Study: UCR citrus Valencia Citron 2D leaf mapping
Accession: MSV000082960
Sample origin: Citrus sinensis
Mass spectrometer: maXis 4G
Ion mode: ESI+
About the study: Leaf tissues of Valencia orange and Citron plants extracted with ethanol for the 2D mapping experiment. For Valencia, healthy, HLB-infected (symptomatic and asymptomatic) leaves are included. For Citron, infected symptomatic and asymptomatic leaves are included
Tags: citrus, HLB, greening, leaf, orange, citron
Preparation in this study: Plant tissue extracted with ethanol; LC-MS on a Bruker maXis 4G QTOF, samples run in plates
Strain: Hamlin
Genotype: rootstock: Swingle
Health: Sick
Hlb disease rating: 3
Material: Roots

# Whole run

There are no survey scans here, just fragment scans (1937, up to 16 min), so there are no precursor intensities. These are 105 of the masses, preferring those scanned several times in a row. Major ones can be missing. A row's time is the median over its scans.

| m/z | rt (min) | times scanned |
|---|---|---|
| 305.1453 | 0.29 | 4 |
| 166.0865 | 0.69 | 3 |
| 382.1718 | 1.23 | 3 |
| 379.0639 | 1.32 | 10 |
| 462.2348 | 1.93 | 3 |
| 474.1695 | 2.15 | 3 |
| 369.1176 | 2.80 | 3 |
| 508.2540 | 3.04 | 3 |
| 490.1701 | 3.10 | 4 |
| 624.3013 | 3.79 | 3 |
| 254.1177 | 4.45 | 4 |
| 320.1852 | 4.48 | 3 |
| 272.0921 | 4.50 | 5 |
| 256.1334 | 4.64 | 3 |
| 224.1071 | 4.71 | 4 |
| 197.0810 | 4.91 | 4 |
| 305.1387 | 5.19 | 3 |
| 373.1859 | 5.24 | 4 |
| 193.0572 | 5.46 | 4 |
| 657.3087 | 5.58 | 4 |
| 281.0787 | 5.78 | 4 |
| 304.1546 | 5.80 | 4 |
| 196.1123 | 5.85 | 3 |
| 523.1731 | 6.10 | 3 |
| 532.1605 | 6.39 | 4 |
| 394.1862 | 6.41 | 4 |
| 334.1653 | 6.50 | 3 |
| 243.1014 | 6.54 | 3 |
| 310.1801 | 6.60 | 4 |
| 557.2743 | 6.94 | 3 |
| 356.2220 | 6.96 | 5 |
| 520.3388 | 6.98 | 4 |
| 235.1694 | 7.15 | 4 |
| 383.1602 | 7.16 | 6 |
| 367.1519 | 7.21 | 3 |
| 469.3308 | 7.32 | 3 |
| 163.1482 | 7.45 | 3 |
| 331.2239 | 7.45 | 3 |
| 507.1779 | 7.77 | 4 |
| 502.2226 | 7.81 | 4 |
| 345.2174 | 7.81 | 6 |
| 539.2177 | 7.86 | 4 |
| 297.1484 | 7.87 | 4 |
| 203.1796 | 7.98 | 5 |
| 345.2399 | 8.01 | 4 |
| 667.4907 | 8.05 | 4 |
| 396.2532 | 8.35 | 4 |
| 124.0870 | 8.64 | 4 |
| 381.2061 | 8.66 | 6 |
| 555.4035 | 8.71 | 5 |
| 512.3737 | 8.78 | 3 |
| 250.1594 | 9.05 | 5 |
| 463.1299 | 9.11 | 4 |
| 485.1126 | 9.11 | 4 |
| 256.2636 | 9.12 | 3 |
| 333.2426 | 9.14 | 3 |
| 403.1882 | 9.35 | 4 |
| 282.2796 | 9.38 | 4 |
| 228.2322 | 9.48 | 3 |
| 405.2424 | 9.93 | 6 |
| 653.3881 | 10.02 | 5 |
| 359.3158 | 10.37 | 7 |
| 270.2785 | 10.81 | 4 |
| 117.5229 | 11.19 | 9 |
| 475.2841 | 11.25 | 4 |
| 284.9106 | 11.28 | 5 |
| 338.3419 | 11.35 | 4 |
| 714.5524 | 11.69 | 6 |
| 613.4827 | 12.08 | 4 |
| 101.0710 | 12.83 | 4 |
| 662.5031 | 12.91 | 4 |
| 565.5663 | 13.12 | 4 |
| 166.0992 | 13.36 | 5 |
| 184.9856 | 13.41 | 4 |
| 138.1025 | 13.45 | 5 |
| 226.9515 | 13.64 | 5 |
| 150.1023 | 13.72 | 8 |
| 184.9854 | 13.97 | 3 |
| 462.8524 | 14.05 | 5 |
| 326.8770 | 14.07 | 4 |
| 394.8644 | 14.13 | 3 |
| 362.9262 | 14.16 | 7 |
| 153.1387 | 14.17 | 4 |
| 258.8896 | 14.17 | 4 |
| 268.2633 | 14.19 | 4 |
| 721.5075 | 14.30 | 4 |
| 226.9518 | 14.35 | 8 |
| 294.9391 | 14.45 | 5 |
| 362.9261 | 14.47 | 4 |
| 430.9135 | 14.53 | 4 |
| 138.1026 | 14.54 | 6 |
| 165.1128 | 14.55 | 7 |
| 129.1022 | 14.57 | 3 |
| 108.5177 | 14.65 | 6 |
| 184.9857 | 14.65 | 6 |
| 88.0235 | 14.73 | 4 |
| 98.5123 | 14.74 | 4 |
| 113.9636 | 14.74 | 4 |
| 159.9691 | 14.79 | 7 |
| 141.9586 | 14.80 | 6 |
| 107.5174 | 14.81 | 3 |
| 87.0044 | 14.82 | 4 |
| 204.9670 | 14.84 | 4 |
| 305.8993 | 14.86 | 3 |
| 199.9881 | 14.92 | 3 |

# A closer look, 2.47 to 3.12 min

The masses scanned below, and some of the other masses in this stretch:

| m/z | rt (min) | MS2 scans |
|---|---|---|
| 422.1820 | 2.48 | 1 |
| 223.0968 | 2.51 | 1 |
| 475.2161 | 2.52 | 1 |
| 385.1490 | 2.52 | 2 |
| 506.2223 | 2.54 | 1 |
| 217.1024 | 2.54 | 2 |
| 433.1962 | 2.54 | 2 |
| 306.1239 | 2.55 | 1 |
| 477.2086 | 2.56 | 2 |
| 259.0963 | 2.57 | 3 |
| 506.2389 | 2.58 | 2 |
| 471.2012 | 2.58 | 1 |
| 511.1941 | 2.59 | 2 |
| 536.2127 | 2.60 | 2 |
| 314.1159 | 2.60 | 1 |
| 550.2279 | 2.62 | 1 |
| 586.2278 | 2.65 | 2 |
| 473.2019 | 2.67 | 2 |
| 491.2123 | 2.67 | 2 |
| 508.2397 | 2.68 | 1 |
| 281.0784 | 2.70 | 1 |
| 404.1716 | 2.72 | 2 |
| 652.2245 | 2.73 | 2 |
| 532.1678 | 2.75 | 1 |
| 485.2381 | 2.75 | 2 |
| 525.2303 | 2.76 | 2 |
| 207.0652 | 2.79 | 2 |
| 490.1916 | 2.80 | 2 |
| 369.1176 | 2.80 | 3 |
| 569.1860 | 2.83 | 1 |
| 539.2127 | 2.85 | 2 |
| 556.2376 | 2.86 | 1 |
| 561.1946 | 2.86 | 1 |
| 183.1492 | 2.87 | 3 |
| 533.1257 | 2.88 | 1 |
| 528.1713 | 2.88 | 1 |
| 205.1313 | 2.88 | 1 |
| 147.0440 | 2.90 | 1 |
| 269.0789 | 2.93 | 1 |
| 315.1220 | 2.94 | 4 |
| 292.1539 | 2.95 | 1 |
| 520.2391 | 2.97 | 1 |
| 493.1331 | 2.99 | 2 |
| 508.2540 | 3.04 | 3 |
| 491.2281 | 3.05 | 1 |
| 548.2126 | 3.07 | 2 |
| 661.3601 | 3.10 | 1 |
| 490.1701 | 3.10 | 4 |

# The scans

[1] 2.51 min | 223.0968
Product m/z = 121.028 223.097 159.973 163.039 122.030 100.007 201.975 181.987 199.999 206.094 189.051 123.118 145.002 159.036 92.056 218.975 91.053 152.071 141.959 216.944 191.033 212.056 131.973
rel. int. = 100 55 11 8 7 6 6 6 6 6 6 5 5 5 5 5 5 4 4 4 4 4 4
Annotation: C12H15O4+; most likely C12H14O4 as [M+H]+. No structure assigned.
Fragment ions:
- 223.097: C12H15O4+ (precursor)
- 163.039: C9H7O3+ (C3H8O lost)
- 123.118: C9H15+ (C3O4 lost)
- 121.028: C7H5O2+
- 91.053: C7H7+

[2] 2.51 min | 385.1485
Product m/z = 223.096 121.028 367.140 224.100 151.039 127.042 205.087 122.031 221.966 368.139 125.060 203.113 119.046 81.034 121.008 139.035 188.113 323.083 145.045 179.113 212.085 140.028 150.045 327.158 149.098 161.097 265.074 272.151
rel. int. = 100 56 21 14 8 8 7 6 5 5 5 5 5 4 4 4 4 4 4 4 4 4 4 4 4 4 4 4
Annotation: Ion formula C18H25O9+; adduct and structure open.
Fragment ions:
- 367.140: C18H23O8+ (H2O lost)
- 223.096: C12H15O4+
- 205.087: C12H13O3+
- 151.039: C8H7O3+
- 125.060: C7H9O2+
- 121.028: C7H5O2+
- 81.034: C5H5O+

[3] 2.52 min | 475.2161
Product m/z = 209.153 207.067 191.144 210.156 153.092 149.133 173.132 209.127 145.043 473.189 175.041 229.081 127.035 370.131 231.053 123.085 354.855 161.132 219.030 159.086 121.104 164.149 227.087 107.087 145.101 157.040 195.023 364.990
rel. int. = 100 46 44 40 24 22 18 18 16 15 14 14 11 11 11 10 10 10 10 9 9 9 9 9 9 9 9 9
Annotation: Ion formula probably C22H35O11+. This scan alone may not settle the call.
Fragment ions:
- 219.030: C11H7O5+
- 209.153: C13H21O2+
- 207.067: C11H11O4+
- 191.144: C13H19O+
- 173.132: C13H17+
- 161.132: C12H17+
- 153.092: C9H13O2+
- 149.133: C11H17+
- 145.101: C11H13+

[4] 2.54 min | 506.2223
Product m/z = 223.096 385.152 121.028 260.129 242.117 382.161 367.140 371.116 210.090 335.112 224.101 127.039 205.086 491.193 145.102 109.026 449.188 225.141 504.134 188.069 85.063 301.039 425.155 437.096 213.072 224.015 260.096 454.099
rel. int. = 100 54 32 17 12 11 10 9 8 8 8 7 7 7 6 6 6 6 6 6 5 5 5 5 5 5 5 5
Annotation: Ion formula probably C22H36NO12+.
Fragment ions:
- 371.116: C13H23O12+
- 301.039: C8H13O12+
- 260.129: C15H18NO3+
- 260.096: C7H18NO9+
- 242.117: C15H16NO2+
- 223.096: C12H15O4+
- 210.090: C14H12NO+
- 205.086: C12H13O3+
- 188.069: C11H10NO2+
- 145.102: C11H13+
- 127.039: C6H7O3+
- 121.028: C7H5O2+

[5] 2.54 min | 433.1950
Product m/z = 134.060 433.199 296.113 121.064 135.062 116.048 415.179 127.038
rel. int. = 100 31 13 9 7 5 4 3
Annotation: C22H29N2O7+; most likely C22H28N2O7 as [M+H]+. No structure assigned.
Fragment ions:
- 433.199: C22H29N2O7+ (precursor)
- 296.113: C14H18NO6+
- 134.060: C8H8NO+
- 121.064: C8H9O+
- 116.048: C8H6N+
Structure candidates for C22H28N2O7 [M+H]+, most likely first:
- 19% CNc1ccccc1C(=O)OCC1OC(Oc2ccc(CCN)cc2)C(O)C(O)C1O (in silico)
- 81% not listed

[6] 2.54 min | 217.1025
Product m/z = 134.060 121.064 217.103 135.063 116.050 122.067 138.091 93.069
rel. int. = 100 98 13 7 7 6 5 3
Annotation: Candidate ion formulas, none certain: C9H17N2O2S+ 0.10.

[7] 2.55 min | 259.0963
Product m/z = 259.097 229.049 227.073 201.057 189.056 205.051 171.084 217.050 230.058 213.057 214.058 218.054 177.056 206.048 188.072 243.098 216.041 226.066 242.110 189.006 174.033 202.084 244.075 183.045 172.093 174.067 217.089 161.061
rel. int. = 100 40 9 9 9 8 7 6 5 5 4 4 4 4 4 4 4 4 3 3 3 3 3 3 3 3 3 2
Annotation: Tentatively Xanthoxyletin, COc1c2c(cc3oc(=O)ccc13)OC(C)(C)C=C2 or a related isomer (C15H14O4, [M+H]+). This scan alone may not settle the call.
Fragment ions:
- 259.097: C15H15O4+ (precursor)
- 229.049: C13H9O4+ (C2H6 lost)
- 217.050: C12H9O4+ (C3H6 lost)
- 205.051: C11H9O4+ (C4H6 lost)
- 183.045: C12H7O2+ (C3H8O2 lost)
- 177.056: C10H9O3+ (C5H6O lost)
- 161.061: C10H9O2+ (C5H6O2 lost)
Structure candidates for C15H14O4 [M+H]+, most likely first:
- 23% Xanthoxyletin, COc1c2c(cc3oc(=O)ccc13)OC(C)(C)C=C2
- 11% Alloxanthoxyletin, COc1cc2oc(=O)ccc2c2c1C=CC(C)(C)O2
- 7% 5-Methoxyseselin, COc1cc2c(c3oc(=O)ccc13)C=CC(C)(C)O2
- 3% Luvangetin, COc1c2c(cc3ccc(=O)oc13)C=CC(C)(C)O2
- 56% not listed

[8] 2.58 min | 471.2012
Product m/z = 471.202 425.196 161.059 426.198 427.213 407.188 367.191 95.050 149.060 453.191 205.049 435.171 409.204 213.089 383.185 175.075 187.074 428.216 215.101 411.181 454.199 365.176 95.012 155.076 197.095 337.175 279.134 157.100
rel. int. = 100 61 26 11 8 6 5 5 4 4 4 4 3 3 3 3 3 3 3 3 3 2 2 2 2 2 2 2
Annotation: C26H30O8, [M+H]+: Limonin or an isomer (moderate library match). CC1(C)OC2CC(=O)OCC23C1CC(=O)C1(C)C3CCC2(C)C(c3ccoc3)OC(=O)C3OC321.
Fragment ions:
- 471.202: C26H31O8+ (precursor)
- 453.191: C26H29O7+ (H2O lost)
- 427.213: C25H31O6+ (CO2 lost)
- 425.196: C25H29O6+ (CH2O2 lost)
- 411.181: C24H27O6+ (C2H4O2 lost)
- 409.204: C25H29O5+ (CH2O3 lost)
- 407.188: C25H27O5+ (CH2O2 + H2O lost)
- 383.185: C23H27O5+ (C3H4O3 lost)
- 367.191: C23H27O4+
- 365.176: C23H25O4+
- 213.089: C14H13O2+
- 205.049: C11H9O4+
- 197.095: C14H13O+
- 187.074: C12H11O2+
- 175.075: C11H11O2+
- 161.059: C10H9O2+
- 157.100: C12H13+
- 149.060: C9H9O2+
- 95.050: C6H7O+
- 95.012: C5H3O2+

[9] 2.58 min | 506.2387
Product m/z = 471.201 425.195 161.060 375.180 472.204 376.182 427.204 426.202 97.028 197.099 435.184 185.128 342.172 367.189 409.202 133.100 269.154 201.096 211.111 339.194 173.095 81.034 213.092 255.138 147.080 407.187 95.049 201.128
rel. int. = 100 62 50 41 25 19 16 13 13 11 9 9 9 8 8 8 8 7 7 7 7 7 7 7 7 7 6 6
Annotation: C26H36NO9+; most likely C26H32O9 as [M+NH4]+. No structure assigned.
Fragment ions:
- 471.201: C26H31O8+ (H2O + NH3 lost)
- 435.184: C26H27O6+
- 425.195: C25H29O6+
- 409.202: C25H29O5+
- 407.187: C25H27O5+
- 375.180: C21H27O6+
- 367.189: C23H27O4+
- 342.172: C20H24NO4+
- 339.194: C22H27O3+
- 269.154: C18H21O2+
- 255.138: C17H19O2+
- 213.092: C14H13O2+
- 211.111: C15H15O+
- 201.128: C14H17O+
- 173.095: C12H13O+
- 161.060: C10H9O2+
- 147.080: C10H11O+
- 133.100: C10H13+
- 97.028: C5H5O2+
- 95.049: C6H7O+
- 81.034: C5H5O+
Structure candidates for C26H32O9 [M+NH4]+, most likely first:
- 7% Limonoate A-ring-lactone, CC1(C)OC2CC(=O)OCC23C1CC(=O)C1(C)C3CCC(C)(C(O)c2ccoc2)C12OC2C(=O)O
- 4% CC1(C)OC(=O)CC(O)C2(C)C1CC(=O)C1(C)C2C(O)CC2(C)C(c3ccoc3)OC(=O)C3OC321
- 89% not listed

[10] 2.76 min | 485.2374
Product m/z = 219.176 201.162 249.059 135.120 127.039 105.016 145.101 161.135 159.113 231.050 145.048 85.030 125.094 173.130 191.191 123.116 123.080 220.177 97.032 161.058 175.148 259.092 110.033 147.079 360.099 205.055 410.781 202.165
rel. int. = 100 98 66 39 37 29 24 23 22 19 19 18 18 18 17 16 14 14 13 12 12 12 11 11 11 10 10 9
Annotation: Ion formula C24H37O10+; adduct and structure open.
Fragment ions:
- 249.059: C9H13O8+
- 231.050: C9H11O7+
- 219.176: C15H23O+
- 201.162: C15H21+
- 175.148: C13H19+
- 161.058: C10H9O2+
- 147.079: C10H11O+
- 145.101: C11H13+
- 145.048: C6H9O4+
- 127.039: C6H7O3+
- 123.116: C9H15+
- 123.080: C8H11O+
- 85.030: C4H5O2+

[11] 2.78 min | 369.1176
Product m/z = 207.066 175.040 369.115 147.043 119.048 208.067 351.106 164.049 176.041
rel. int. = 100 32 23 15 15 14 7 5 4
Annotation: Ion formula C17H21O9+; adduct and structure open. Likely class: Cinnamic acids and derivatives.
Fragment ions:
- 369.115: C17H21O9+ (precursor)
- 351.106: C17H19O8+ (H2O lost)
- 207.066: C11H11O4+
- 175.040: C10H7O3+
- 147.043: C9H7O2+
- 119.048: C8H7O+

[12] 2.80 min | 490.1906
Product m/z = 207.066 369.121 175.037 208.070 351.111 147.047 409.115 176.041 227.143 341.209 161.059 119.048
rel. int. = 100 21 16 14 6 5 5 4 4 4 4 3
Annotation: Ion formula C21H32NO12+; adduct and structure open.
Fragment ions:
- 409.115: C19H21O10+
- 207.066: C11H11O4+

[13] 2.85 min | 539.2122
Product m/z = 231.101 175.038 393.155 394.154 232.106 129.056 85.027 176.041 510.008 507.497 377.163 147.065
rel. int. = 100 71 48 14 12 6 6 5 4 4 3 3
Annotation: C26H35O12+; most likely C26H34O12 as [M+H]+. No structure assigned. Likely class: Coumarins and derivatives.
Fragment ions:
- 393.155: C20H25O8+
- 231.101: C14H15O3+
- 175.038: C10H7O3+
- 129.056: C6H9O3+
- 85.027: C4H5O2+
Structure candidates for C26H34O12 [M+H]+, most likely first:
- 18% CC(C)=CCc1c(OC2OC(COC3OC(C)C(O)C(O)C3O)C(O)C(O)C2O)ccc2ccc(=O)oc12 (in silico)
- 82% not listed

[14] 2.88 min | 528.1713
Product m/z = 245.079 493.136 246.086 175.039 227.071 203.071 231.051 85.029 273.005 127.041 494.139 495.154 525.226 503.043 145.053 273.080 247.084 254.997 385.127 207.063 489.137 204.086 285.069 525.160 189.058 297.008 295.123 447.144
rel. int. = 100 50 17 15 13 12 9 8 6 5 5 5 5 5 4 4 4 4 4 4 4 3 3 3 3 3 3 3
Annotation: C23H30NO13+; most likely C23H26O13 as [M+NH4]+. No structure assigned.
Fragment ions:
- 493.136: C23H25O12+ (H2O + NH3 lost)
- 245.079: C14H13O4+
- 231.051: C9H11O7+
- 227.071: C14H11O3+
- 203.071: C12H11O3+
- 175.039: C10H7O3+
- 85.029: C4H5O2+
Structure candidates for C23H26O13 [M+NH4]+, most likely first:
- 16% CC1(C)Oc2ccc3ccc(=O)oc3c2C(O)C1OC1OC(COC(=O)CC(=O)O)C(O)C(O)C1O (in silico)
- 84% not listed

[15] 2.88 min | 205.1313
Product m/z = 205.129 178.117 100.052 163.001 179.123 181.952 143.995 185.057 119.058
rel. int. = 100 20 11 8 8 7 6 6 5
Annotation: Ion formula probably C10H18N2NaO+. This scan alone may not settle the call.

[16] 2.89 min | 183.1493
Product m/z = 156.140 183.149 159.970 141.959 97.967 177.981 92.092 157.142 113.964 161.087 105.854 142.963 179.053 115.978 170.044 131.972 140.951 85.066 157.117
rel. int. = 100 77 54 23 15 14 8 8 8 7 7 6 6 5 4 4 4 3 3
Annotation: Ion formula C10H19N2O+; adduct and structure open. This scan alone may not settle the call. Much of the strong signal is not assigned to this ion.

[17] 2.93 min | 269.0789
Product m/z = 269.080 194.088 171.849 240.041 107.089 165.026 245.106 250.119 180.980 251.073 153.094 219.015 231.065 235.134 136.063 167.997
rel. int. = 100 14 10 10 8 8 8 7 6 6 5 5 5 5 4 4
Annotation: Ion formula C14H14NaO4+; adduct and structure open. Another ion of the same compound would help confirm this.

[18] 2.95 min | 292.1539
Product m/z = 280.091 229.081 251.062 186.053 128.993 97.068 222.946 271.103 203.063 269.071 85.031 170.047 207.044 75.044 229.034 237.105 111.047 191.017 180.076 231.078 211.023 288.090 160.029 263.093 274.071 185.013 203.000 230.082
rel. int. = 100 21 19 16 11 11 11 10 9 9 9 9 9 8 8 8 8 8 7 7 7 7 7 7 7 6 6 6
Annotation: Ion formula probably C16H22NO4+. This scan alone may not settle the call. Much of the strong signal is not assigned to this ion.

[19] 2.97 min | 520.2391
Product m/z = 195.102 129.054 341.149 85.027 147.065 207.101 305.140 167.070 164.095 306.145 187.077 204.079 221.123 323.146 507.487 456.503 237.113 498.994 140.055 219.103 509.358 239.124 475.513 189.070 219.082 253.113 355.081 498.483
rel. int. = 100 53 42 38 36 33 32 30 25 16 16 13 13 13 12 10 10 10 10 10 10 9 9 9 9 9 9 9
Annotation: Ion formula probably C23H38NO12+.
Fragment ions:
- 323.146: C17H23O6+
- 237.113: C13H17O4+
- 219.103: C13H15O3+
- 219.082: C16H11O+
- 207.101: C12H15O3+
- 204.079: C15H10N+
- 195.102: C11H15O3+
- 189.070: C15H9+
- 187.077: C12H11O2+
- 167.070: C9H11O3+
- 147.065: C6H11O4+
- 129.054: C6H9O3+
- 85.027: C4H5O2+

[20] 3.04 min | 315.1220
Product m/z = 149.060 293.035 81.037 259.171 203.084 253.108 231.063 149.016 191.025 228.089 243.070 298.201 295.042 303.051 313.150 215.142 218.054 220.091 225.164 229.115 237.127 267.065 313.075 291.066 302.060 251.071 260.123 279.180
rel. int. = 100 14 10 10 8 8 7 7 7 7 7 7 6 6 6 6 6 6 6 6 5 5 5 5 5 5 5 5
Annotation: [M+H]+ of C18H18O5; best candidate, uncertain: Diethylene glycol dibenzoate, O=C(OCCOCCOC(=O)c1ccccc1)c1ccccc1. This scan alone may not settle the call.
Fragment ions:
- 267.065: C16H11O4+
- 251.071: C16H11O3+
- 237.127: C17H17O+ (CH2O4 lost)
- 215.142: C15H19O+ (C3O4 lost)
- 203.084: C16H11+
- 149.060: C9H9O2+
Structure candidates for C18H18O5 [M+H]+, most likely first:
- 53% Diethylene glycol dibenzoate, O=C(OCCOCCOC(=O)c1ccccc1)c1ccccc1
- 47% not listed

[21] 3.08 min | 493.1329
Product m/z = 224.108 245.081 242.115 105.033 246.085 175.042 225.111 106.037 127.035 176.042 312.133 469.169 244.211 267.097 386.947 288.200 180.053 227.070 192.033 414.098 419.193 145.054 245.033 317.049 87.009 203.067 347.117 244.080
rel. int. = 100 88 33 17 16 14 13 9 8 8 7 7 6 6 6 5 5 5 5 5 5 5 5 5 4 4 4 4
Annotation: Ion formula C23H25O12+; adduct and structure open.

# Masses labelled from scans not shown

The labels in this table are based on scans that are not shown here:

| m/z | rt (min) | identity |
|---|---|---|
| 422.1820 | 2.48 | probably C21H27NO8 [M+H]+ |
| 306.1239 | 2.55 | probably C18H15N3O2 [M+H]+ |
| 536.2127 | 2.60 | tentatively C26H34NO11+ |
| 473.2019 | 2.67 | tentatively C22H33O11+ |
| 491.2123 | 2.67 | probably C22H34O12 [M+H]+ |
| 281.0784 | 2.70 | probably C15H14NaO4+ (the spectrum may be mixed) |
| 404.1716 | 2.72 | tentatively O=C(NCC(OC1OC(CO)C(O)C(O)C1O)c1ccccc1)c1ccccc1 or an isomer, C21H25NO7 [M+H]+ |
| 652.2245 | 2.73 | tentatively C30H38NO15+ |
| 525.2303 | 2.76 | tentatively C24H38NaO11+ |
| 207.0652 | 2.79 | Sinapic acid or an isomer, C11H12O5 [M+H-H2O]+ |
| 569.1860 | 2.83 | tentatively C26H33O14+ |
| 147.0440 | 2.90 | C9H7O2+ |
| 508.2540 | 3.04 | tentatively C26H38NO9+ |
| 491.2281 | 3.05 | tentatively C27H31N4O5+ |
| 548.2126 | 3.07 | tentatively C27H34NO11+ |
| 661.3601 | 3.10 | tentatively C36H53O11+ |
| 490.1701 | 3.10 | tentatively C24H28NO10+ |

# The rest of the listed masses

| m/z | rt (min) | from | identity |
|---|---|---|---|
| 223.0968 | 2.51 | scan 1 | probably C12H14O4 [M+H]+ |
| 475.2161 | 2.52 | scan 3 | tentatively C22H35O11+ |
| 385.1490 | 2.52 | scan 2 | C18H25O9+ |
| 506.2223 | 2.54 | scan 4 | tentatively C22H36NO12+ |
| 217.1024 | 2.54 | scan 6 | not assigned |
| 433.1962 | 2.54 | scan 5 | probably C22H28N2O7 [M+H]+ |
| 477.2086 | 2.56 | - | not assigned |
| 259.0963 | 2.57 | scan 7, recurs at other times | tentatively Xanthoxyletin or an isomer, C15H14O4 [M+H]+ (perhaps background, or a peak's tail) |
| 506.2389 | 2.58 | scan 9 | probably C26H32O9 [M+NH4]+ |
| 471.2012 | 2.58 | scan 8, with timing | tentatively Limonin or an isomer, C26H30O8 [M+H]+, though it may just be [M+H-H2O]+ of the molecule that gives 506.2389 (C26H32O9) |
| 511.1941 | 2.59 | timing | probably [M+Na]+ of the molecule that gives 506.2389 (C26H32O9) |
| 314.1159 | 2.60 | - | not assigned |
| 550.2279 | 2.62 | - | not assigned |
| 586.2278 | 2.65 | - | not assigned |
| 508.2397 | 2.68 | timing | probably [M+NH4]+ of the molecule that gives 491.2123 (C22H34O12) |
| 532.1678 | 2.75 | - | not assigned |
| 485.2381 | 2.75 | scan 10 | C24H37O10+ |
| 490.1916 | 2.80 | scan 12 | C21H32NO12+ |
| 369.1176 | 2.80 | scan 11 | C17H21O9+ |
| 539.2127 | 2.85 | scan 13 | probably C26H34O12 [M+H]+ |
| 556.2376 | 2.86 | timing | probably [M+NH4]+ of the molecule that gives 539.2127 (C26H34O12) |
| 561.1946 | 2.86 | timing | probably [M+Na]+ of the molecule that gives 539.2127 (C26H34O12) |
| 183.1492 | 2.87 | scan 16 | probably C10H19N2O+ (the spectrum may be mixed) |
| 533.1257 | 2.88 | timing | probably [M+Na]+ of the molecule that gives 528.1713 (C23H26O13) |
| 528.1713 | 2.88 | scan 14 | probably C23H26O13 [M+NH4]+ |
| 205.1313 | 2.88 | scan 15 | tentatively C10H18N2NaO+ |
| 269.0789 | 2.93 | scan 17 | probably C14H14NaO4+ |
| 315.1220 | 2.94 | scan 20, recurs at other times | tentatively Diethylene glycol dibenzoate, C18H18O5 [M+H]+, usually a lab contaminant (perhaps background, or a peak's tail) |
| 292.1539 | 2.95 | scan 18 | tentatively C16H22NO4+ (the spectrum may be mixed) |
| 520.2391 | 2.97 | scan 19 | tentatively C23H38NO12+ |
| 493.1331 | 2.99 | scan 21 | probably C23H25O12+ |

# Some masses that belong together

- At 2.58 min, 2 masses probably come from one molecule, C26H32O9: 506.2389 [M+NH4]+ and 511.1941 [M+Na]+.
- At 2.67 min, 2 masses probably come from one molecule, C22H34O12: 491.2123 [M+H]+ and 508.2397 [M+NH4]+.
- At 2.85 min, 3 masses probably come from one molecule, C26H34O12: 539.2127 [M+H]+, 561.1946 [M+Na]+ and 556.2376 [M+NH4]+.
- At 2.88 min, 2 masses probably come from one molecule, C23H26O13: 528.1713 [M+NH4]+ and 533.1257 [M+Na]+.